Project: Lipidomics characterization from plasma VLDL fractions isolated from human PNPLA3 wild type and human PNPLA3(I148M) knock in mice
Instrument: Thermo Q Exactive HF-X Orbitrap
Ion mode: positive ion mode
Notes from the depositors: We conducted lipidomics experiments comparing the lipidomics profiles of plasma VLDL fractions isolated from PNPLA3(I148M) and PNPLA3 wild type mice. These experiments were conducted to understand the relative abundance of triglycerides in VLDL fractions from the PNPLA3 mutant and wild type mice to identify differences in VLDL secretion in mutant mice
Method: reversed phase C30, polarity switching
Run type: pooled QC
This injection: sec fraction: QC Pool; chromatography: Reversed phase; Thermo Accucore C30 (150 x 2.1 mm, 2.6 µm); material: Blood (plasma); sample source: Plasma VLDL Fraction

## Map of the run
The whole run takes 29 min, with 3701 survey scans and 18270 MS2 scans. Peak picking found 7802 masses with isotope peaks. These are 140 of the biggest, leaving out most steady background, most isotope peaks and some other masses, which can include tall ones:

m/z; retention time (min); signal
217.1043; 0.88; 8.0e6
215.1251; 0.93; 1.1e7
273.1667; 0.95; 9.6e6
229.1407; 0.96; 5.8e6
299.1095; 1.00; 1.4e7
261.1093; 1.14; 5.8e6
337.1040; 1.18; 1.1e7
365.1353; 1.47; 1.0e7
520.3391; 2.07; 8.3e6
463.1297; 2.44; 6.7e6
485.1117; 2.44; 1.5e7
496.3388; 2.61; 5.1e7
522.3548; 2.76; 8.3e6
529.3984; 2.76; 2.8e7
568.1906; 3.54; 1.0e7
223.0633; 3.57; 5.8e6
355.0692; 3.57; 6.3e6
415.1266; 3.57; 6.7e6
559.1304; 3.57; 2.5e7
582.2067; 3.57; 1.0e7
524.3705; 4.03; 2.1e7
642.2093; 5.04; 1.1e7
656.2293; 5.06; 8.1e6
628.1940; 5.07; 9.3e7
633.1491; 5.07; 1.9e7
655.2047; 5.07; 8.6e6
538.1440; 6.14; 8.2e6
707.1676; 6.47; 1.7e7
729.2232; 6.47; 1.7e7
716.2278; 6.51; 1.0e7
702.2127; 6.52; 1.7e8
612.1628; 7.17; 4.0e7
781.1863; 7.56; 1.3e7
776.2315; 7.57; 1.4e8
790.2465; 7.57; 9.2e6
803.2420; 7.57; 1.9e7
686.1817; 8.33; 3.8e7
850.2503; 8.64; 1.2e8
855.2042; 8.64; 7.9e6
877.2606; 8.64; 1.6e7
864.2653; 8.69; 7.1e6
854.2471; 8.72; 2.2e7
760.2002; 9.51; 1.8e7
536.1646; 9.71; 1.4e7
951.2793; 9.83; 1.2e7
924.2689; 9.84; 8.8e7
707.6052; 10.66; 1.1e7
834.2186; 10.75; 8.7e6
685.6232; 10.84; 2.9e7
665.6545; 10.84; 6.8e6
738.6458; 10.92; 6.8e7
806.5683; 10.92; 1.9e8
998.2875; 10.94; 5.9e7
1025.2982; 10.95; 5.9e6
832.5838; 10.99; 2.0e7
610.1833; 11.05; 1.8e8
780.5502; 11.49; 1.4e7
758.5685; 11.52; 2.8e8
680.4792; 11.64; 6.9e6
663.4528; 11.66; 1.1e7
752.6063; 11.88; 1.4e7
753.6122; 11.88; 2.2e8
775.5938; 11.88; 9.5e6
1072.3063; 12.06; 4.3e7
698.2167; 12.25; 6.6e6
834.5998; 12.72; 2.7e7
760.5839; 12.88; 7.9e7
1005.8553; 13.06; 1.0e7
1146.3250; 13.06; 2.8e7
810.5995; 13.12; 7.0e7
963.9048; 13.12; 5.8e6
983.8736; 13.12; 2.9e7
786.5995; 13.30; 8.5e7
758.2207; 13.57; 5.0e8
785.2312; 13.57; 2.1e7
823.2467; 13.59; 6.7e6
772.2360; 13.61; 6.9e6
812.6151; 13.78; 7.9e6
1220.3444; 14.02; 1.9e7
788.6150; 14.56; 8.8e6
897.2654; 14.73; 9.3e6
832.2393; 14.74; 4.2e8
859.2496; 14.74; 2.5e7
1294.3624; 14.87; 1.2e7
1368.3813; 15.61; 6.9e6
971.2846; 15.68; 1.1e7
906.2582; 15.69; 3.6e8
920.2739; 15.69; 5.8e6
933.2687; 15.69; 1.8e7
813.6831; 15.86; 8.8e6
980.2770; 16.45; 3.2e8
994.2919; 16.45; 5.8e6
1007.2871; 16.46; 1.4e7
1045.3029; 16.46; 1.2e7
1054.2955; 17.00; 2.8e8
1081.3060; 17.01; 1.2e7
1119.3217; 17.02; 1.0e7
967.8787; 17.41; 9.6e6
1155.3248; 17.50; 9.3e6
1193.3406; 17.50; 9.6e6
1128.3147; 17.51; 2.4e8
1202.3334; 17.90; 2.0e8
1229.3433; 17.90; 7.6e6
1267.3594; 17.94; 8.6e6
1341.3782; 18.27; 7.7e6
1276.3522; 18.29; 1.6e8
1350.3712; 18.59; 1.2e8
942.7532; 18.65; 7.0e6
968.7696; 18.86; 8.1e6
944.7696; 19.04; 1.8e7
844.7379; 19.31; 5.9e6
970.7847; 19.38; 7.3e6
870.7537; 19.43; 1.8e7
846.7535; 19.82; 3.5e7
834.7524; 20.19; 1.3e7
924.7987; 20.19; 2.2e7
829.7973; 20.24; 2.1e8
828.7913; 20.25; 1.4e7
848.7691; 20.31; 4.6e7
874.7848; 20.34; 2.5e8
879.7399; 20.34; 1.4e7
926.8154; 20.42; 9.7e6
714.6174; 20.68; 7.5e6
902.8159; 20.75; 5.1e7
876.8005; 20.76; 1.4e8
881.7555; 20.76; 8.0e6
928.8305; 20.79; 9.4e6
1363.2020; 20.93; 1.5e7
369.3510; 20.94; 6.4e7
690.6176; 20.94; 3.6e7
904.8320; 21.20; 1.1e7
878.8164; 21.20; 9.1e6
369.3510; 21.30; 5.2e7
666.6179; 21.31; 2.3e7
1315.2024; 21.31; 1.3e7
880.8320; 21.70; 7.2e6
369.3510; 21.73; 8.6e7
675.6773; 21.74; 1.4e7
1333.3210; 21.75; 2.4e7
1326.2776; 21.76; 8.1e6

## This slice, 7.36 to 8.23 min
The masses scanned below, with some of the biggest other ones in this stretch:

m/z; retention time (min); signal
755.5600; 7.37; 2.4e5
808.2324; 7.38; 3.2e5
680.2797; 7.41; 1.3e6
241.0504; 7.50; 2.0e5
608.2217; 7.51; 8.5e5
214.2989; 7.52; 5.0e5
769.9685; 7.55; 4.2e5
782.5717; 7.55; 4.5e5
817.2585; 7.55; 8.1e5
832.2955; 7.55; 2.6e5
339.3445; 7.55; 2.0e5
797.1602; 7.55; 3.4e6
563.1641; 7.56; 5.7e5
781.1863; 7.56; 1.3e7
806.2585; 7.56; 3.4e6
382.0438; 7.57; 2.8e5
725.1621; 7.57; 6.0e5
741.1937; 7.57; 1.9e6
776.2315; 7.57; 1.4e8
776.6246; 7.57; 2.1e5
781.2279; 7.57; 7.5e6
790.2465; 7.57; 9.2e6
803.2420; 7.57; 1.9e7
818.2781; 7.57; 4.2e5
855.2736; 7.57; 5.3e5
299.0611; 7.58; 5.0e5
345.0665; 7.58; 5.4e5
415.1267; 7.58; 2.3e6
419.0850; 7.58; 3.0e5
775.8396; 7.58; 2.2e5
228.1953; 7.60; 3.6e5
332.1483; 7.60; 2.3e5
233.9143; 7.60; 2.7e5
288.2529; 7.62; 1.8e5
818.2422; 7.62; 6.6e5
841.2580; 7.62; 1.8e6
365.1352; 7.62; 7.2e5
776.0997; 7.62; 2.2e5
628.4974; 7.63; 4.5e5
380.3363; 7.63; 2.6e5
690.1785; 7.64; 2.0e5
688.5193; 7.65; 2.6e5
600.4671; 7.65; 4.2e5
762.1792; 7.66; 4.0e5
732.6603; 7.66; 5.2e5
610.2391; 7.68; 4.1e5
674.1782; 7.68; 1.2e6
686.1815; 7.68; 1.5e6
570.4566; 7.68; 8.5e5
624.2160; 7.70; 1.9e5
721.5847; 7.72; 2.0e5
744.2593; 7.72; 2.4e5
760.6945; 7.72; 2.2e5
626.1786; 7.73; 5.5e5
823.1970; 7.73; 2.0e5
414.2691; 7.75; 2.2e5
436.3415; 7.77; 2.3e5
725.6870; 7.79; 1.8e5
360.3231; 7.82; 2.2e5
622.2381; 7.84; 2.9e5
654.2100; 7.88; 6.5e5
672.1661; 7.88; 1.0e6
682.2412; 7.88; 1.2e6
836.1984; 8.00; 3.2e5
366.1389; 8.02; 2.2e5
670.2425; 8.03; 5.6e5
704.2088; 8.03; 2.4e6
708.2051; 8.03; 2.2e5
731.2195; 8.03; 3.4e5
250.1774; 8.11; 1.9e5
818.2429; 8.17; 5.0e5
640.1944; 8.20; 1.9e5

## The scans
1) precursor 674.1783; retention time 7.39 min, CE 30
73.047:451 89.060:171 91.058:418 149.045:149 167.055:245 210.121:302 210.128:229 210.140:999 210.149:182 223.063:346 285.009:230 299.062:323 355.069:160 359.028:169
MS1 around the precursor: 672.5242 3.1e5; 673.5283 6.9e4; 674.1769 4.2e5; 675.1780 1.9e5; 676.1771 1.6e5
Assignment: Low-mass fragments fit 149.045 C5H9O5+, 89.060 C4H9O2+. Often a marker: 89.060 (polyethylene glycol unit); isomers are possible.

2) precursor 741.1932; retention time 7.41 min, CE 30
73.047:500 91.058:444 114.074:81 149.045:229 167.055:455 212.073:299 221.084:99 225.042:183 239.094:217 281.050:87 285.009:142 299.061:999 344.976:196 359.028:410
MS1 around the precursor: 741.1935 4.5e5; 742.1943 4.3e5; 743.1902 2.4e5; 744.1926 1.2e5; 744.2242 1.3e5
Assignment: Reads as siloxane background ion. (p = 0.95)

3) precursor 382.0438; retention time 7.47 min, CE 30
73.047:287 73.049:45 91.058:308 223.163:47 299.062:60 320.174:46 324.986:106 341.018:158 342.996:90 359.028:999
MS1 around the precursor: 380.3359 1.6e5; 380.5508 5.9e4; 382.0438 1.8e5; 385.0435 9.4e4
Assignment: Reads as siloxane background ion. (p = 0.95)

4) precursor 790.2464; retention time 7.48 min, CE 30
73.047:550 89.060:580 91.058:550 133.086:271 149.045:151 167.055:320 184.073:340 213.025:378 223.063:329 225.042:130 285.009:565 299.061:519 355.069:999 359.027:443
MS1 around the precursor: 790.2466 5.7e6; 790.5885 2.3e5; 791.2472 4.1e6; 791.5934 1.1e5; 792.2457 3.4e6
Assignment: Reads as siloxane background ion. (p = 0.95)

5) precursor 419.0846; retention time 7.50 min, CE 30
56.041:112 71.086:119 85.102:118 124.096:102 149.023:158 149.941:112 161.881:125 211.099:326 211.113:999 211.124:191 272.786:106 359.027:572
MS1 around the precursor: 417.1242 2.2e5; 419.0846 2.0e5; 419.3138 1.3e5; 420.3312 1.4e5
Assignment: Low-mass fragments fit 149.023 C8H5O3+, 85.102 C6H13+. Often a marker: 149.023 (phthalate); isomers are possible.

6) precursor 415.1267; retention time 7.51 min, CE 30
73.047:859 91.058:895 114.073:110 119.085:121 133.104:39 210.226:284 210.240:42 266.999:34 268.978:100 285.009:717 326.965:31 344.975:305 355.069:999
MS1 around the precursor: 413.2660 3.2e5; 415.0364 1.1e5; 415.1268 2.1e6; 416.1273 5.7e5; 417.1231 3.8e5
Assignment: Reads as siloxane background ion. (p = 0.95)

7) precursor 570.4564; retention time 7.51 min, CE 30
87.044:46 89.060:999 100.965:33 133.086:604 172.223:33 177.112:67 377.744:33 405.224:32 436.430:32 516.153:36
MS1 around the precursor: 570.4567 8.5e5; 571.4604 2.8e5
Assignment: Assigned product ions: 133.086 C6H13O3+, 89.060 C4H9O2+. Likely formula C29H60O9 ([M+NH4]+, ion C29H64NO9+). (p = 0.94). Likely class: Organooxygen compounds.
Possible structures for C29H60O9 [M+NH4]+ (probability): 26% CCCCCCCCCCCC(C)OCCOCCOCCOCCOCCOCCOCCOCCO; 14% CCCCCCCCCCCCCOCCOCCOCCOCCOCCOCCOCCOCCO; 4% CCCCCCCCCCC(CC)OCCOCCOCCOCCOCCOCCOCCOCCO (in silico); 3% CCCCCCC(CCCCCC)OCCOCCOCCOCCOCCOCCOCCOCCO (in silico); 53% not listed

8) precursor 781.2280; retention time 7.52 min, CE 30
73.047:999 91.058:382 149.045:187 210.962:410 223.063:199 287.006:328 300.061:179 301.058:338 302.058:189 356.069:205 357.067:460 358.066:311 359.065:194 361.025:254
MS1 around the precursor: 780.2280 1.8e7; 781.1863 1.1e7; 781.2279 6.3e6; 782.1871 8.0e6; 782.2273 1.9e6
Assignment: Low-mass fragments fit 149.045 C5H9O5+. The spectrum may be mixed.

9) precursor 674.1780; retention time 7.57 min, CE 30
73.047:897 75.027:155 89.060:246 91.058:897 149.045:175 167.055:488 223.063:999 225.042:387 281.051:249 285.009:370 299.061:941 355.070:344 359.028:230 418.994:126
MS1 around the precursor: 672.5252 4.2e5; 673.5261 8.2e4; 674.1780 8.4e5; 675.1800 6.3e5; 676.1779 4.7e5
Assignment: Low-mass fragments fit 149.045 C5H9O5+, 89.060 C4H9O2+. Often a marker: 89.060 (polyethylene glycol unit); isomers are possible.

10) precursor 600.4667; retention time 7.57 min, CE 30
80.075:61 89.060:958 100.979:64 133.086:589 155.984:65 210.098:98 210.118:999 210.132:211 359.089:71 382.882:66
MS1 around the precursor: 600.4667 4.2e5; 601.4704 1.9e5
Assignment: Assigned ions: 133.086 C6H13O3+, 89.060 C4H9O2+. The ion is C30H66NO10+. (p = 0.99)

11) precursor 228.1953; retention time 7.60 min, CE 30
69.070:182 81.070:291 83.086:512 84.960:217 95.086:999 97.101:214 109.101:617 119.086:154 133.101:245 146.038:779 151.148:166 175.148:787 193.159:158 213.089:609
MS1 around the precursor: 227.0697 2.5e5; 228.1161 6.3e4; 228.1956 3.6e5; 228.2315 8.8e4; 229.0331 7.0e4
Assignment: Fragment formulas: 175.148 C13H19+, 109.101 C8H13+, 95.086 C7H11+, 83.086 C6H11+. The ion is C13H26NO2+. (p = 1.00)

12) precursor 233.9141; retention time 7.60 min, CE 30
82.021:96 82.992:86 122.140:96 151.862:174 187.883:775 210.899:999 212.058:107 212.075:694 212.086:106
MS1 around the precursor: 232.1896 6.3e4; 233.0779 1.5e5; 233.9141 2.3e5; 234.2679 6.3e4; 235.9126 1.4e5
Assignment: Reads as inorganic or metal-containing ion. (p = 0.80)

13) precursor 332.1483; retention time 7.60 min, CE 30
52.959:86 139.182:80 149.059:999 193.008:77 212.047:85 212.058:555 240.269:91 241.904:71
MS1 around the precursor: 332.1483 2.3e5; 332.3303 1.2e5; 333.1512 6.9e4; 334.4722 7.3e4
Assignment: Tentative composition C18H22NO5+. A better scan would help confirm this. (p = 0.88)

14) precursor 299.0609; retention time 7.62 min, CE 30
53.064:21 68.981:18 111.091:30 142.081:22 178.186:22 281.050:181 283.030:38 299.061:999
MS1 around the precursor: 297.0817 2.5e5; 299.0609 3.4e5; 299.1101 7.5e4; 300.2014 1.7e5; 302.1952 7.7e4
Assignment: Mass differences fit H2O to 281.050.

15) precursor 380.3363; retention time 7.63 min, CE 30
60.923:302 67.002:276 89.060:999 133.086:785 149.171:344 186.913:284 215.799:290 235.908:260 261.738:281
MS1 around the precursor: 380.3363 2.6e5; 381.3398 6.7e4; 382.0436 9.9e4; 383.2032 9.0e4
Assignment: Tentatively 3,6,9,12-Tetraoxatetracosan-1-ol, CCCCCCCCCCCCOCCOCCOCCOCCO or a related isomer (C20H42O5, [M+NH4]+). (p = 0.64)

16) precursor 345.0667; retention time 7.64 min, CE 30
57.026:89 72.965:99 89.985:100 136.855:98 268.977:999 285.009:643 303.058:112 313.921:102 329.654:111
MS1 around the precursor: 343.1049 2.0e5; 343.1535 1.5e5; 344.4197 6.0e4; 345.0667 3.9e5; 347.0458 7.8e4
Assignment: Reads as inorganic or metal-containing ion. (p = 0.65)

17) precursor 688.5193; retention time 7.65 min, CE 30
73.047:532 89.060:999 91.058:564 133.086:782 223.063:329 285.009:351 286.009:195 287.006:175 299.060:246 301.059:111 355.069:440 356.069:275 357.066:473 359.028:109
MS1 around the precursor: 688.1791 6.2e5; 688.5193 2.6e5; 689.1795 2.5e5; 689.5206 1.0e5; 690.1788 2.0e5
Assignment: Tentative composition C34H74NO12+. The call may need more than this one scan. The spectrum may be mixed.

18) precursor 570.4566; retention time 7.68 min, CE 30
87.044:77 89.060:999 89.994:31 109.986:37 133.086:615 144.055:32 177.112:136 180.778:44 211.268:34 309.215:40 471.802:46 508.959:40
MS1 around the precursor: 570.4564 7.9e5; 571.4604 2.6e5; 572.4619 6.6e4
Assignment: Likely formula C29H60O9 ([M+NH4]+, ion C29H64NO9+). (p = 0.93).
Possible structures for C29H60O9 [M+NH4]+ (probability): 26% CCCCCCCCCCCC(C)OCCOCCOCCOCCOCCOCCOCCOCCO; 14% CCCCCCCCCCCCCOCCOCCOCCOCCOCCOCCOCCOCCO; 4% CCCCCCCCCCC(CC)OCCOCCOCCOCCOCCOCCOCCOCCO (in silico); 3% CCCCCCC(CCCCCC)OCCOCCOCCOCCOCCOCCOCCOCCO (in silico); 53% not listed

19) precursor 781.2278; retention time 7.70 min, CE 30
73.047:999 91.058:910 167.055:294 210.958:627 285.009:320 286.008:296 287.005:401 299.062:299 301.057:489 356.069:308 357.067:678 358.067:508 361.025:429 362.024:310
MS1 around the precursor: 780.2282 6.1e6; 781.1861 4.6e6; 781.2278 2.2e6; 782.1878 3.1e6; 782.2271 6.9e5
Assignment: Unassigned. The spectrum may be mixed.

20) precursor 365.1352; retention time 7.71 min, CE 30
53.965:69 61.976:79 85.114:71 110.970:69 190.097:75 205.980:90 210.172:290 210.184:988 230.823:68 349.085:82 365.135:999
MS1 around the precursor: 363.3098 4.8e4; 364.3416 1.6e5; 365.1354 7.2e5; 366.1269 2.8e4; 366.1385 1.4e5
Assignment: Tentative composition C20H22NaO5+. Another ion of the same compound would help confirm this. Some main peaks are unassigned, so the spectrum may be mixed.

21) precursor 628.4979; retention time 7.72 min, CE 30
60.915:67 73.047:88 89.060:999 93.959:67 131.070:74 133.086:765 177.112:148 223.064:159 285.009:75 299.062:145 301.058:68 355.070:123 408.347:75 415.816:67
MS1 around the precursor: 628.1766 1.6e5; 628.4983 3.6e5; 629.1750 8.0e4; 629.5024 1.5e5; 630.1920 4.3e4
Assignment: Assigned ions: 177.112 C8H17O4+, 133.086 C6H13O3+, 89.060 C4H9O2+. Tentatively CCCCCCCCCCCCCCOCCOCCOCCOCCOCCOCCOCCOCCOCCO or a related isomer (C32H66O10, [M+NH4]+). (p = 0.51).
Possible structures for C32H66O10 [M+NH4]+ (probability): 36% CCCCCCCCCCCCCCOCCOCCOCCOCCOCCOCCOCCOCCOCCO; 64% not listed

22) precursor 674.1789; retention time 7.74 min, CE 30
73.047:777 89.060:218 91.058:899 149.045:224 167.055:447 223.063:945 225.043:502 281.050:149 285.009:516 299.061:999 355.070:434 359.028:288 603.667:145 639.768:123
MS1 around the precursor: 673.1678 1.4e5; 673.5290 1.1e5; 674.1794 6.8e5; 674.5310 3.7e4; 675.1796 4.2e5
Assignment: Low-mass fragments fit 149.045 C5H9O5+, 89.060 C4H9O2+. Often a marker: 89.060 (polyethylene glycol unit); isomers are possible.

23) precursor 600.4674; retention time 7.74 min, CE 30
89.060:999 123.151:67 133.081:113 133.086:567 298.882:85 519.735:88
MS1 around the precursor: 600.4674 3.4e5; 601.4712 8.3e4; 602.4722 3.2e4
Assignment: Assigned product ions: 133.086 C6H13O3+, 89.060 C4H9O2+. Polidocanol, CCCCCCCCCCCCOCCOCCOCCOCCOCCOCCOCCOCCOCCO or a close isomer (C30H62O10, [M+NH4]+). (p = 1.00). Likely class: Organooxygen compounds.
Possible structures for C30H62O10 [M+NH4]+ (probability): 47% Polidocanol, CCCCCCCCCCCCOCCOCCOCCOCCOCCOCCOCCOCCOCCO; 9% CCCCCCOCCOCCOCCOCCOCCOCCOCCOCCOCCOCCCCCC; 8% CCCCCCCOCCOCCOCCOCCOCCOCCOCCOCCOCCOCCCCC; 4% CCCCCCCCOCCOCCOCCOCCOCCOCCOCCOCCOCCOCCCC; 32% not listed

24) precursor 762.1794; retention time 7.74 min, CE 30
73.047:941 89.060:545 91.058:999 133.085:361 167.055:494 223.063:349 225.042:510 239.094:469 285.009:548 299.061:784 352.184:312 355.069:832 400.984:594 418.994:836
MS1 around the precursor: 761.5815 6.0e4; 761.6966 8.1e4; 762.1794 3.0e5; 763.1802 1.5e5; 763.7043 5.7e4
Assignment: Reads as siloxane background ion. (p = 0.95)

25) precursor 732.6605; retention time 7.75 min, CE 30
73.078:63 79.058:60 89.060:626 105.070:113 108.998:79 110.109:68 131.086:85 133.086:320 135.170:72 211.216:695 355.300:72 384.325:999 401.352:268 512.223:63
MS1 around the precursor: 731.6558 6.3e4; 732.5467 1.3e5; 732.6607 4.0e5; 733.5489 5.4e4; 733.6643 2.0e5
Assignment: Low-mass fragments fit 133.086 C6H13O3+, 131.086 C10H11+, 105.070 C8H9+, 89.060 C4H9O2+. Often a marker: 133.086 (polyethylene glycol unit), 89.060 (polyethylene glycol unit); isomers are possible.

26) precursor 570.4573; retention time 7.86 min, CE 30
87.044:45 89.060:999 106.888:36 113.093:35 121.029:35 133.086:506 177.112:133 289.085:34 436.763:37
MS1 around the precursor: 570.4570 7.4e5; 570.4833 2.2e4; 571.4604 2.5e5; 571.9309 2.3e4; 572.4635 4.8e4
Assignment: Assigned ions: 133.086 C6H13O3+, 89.060 C4H9O2+. Likely formula C29H60O9 ([M+NH4]+, ion C29H64NO9+). (p = 0.94).
Possible structures for C29H60O9 [M+NH4]+ (probability): 26% CCCCCCCCCCCC(C)OCCOCCOCCOCCOCCOCCOCCOCCO; 14% CCCCCCCCCCCCCOCCOCCOCCOCCOCCOCCOCCOCCO; 4% CCCCCCCCCCC(CC)OCCOCCOCCOCCOCCOCCOCCOCCO (in silico); 3% CCCCCCC(CCCCCC)OCCOCCOCCOCCOCCOCCOCCOCCO (in silico); 53% not listed

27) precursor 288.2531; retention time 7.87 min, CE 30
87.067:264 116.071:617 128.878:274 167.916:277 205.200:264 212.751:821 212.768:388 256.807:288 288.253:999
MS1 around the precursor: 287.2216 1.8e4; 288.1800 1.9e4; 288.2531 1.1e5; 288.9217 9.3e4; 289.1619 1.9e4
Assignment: Tentative composition C16H34NO3+. Some main peaks are unassigned, so the spectrum may be mixed.

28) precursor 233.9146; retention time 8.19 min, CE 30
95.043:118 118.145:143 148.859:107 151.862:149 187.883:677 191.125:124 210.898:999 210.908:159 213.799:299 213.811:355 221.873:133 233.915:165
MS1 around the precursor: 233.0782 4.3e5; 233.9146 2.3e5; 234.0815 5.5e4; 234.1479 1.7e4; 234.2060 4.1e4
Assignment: Reads as inorganic or metal-containing ion. (p = 0.65)

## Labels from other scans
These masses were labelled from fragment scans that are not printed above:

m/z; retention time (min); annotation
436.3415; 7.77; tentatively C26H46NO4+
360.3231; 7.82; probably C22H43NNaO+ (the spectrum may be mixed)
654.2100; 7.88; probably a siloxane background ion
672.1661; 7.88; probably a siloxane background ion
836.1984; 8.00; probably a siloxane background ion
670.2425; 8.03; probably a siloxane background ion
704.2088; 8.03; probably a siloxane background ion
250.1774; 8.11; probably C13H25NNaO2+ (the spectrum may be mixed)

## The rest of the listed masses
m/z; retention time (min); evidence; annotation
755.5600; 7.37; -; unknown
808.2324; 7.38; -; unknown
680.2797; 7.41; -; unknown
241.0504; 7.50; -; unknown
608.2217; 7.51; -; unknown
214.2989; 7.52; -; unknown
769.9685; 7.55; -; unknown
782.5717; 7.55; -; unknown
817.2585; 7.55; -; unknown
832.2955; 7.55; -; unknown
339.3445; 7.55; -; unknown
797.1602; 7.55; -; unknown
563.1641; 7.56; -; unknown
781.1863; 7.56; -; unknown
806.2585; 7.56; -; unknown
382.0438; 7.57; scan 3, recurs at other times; probably a siloxane background ion (perhaps background, or a peak's tail)
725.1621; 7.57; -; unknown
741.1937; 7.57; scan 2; probably a siloxane background ion
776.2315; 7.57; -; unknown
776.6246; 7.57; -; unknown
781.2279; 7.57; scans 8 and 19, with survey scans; probably an isotope peak of 780.2281
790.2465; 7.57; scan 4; probably a siloxane background ion
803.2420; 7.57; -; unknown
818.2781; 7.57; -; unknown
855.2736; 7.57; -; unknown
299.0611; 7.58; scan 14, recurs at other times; unknown (perhaps background, or a peak's tail)
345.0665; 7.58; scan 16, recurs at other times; probably an inorganic or metal-containing ion (perhaps background, or a peak's tail)
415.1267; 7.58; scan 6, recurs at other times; probably a siloxane background ion (perhaps background, or a peak's tail)
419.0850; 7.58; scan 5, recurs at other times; unknown (perhaps background, or a peak's tail)
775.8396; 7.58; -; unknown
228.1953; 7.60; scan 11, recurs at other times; C13H26NO2+ (perhaps background, or a peak's tail)
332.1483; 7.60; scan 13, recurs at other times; tentatively C18H22NO5+ (perhaps background, or a peak's tail)
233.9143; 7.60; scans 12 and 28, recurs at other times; probably an inorganic or metal-containing ion (perhaps background, or a peak's tail)
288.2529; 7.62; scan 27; tentatively C16H34NO3+ (the spectrum may be mixed)
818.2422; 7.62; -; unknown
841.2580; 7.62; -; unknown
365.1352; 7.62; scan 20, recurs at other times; tentatively C20H22NaO5+ (the spectrum may be mixed) (perhaps background, or a peak's tail)
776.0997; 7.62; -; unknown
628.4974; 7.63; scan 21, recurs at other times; tentatively CCCCCCCCCCCCCCOCCOCCOCCOCCOCCOCCOCCOCCOCCO or an isomer, C32H66O10 [M+NH4]+, usually a lab contaminant (perhaps background, or a peak's tail)
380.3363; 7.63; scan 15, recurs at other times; tentatively 3,6,9,12-Tetraoxatetracosan-1-ol or an isomer, C20H42O5 [M+NH4]+, usually a lab contaminant (perhaps background, or a peak's tail)
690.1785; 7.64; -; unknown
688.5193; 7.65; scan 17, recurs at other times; tentatively C34H74NO12+ (the spectrum may be mixed) (perhaps background, or a peak's tail)
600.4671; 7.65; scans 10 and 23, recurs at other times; Polidocanol or an isomer, C30H62O10 [M+NH4]+, usually a lab contaminant (perhaps background, or a peak's tail)
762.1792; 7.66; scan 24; probably a siloxane background ion
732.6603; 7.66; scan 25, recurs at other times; unknown (perhaps background, or a peak's tail)
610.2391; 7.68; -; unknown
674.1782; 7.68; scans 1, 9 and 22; unknown
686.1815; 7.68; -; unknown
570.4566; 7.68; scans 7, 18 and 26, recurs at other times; probably C29H60O9 [M+NH4]+ (perhaps background, or a peak's tail)
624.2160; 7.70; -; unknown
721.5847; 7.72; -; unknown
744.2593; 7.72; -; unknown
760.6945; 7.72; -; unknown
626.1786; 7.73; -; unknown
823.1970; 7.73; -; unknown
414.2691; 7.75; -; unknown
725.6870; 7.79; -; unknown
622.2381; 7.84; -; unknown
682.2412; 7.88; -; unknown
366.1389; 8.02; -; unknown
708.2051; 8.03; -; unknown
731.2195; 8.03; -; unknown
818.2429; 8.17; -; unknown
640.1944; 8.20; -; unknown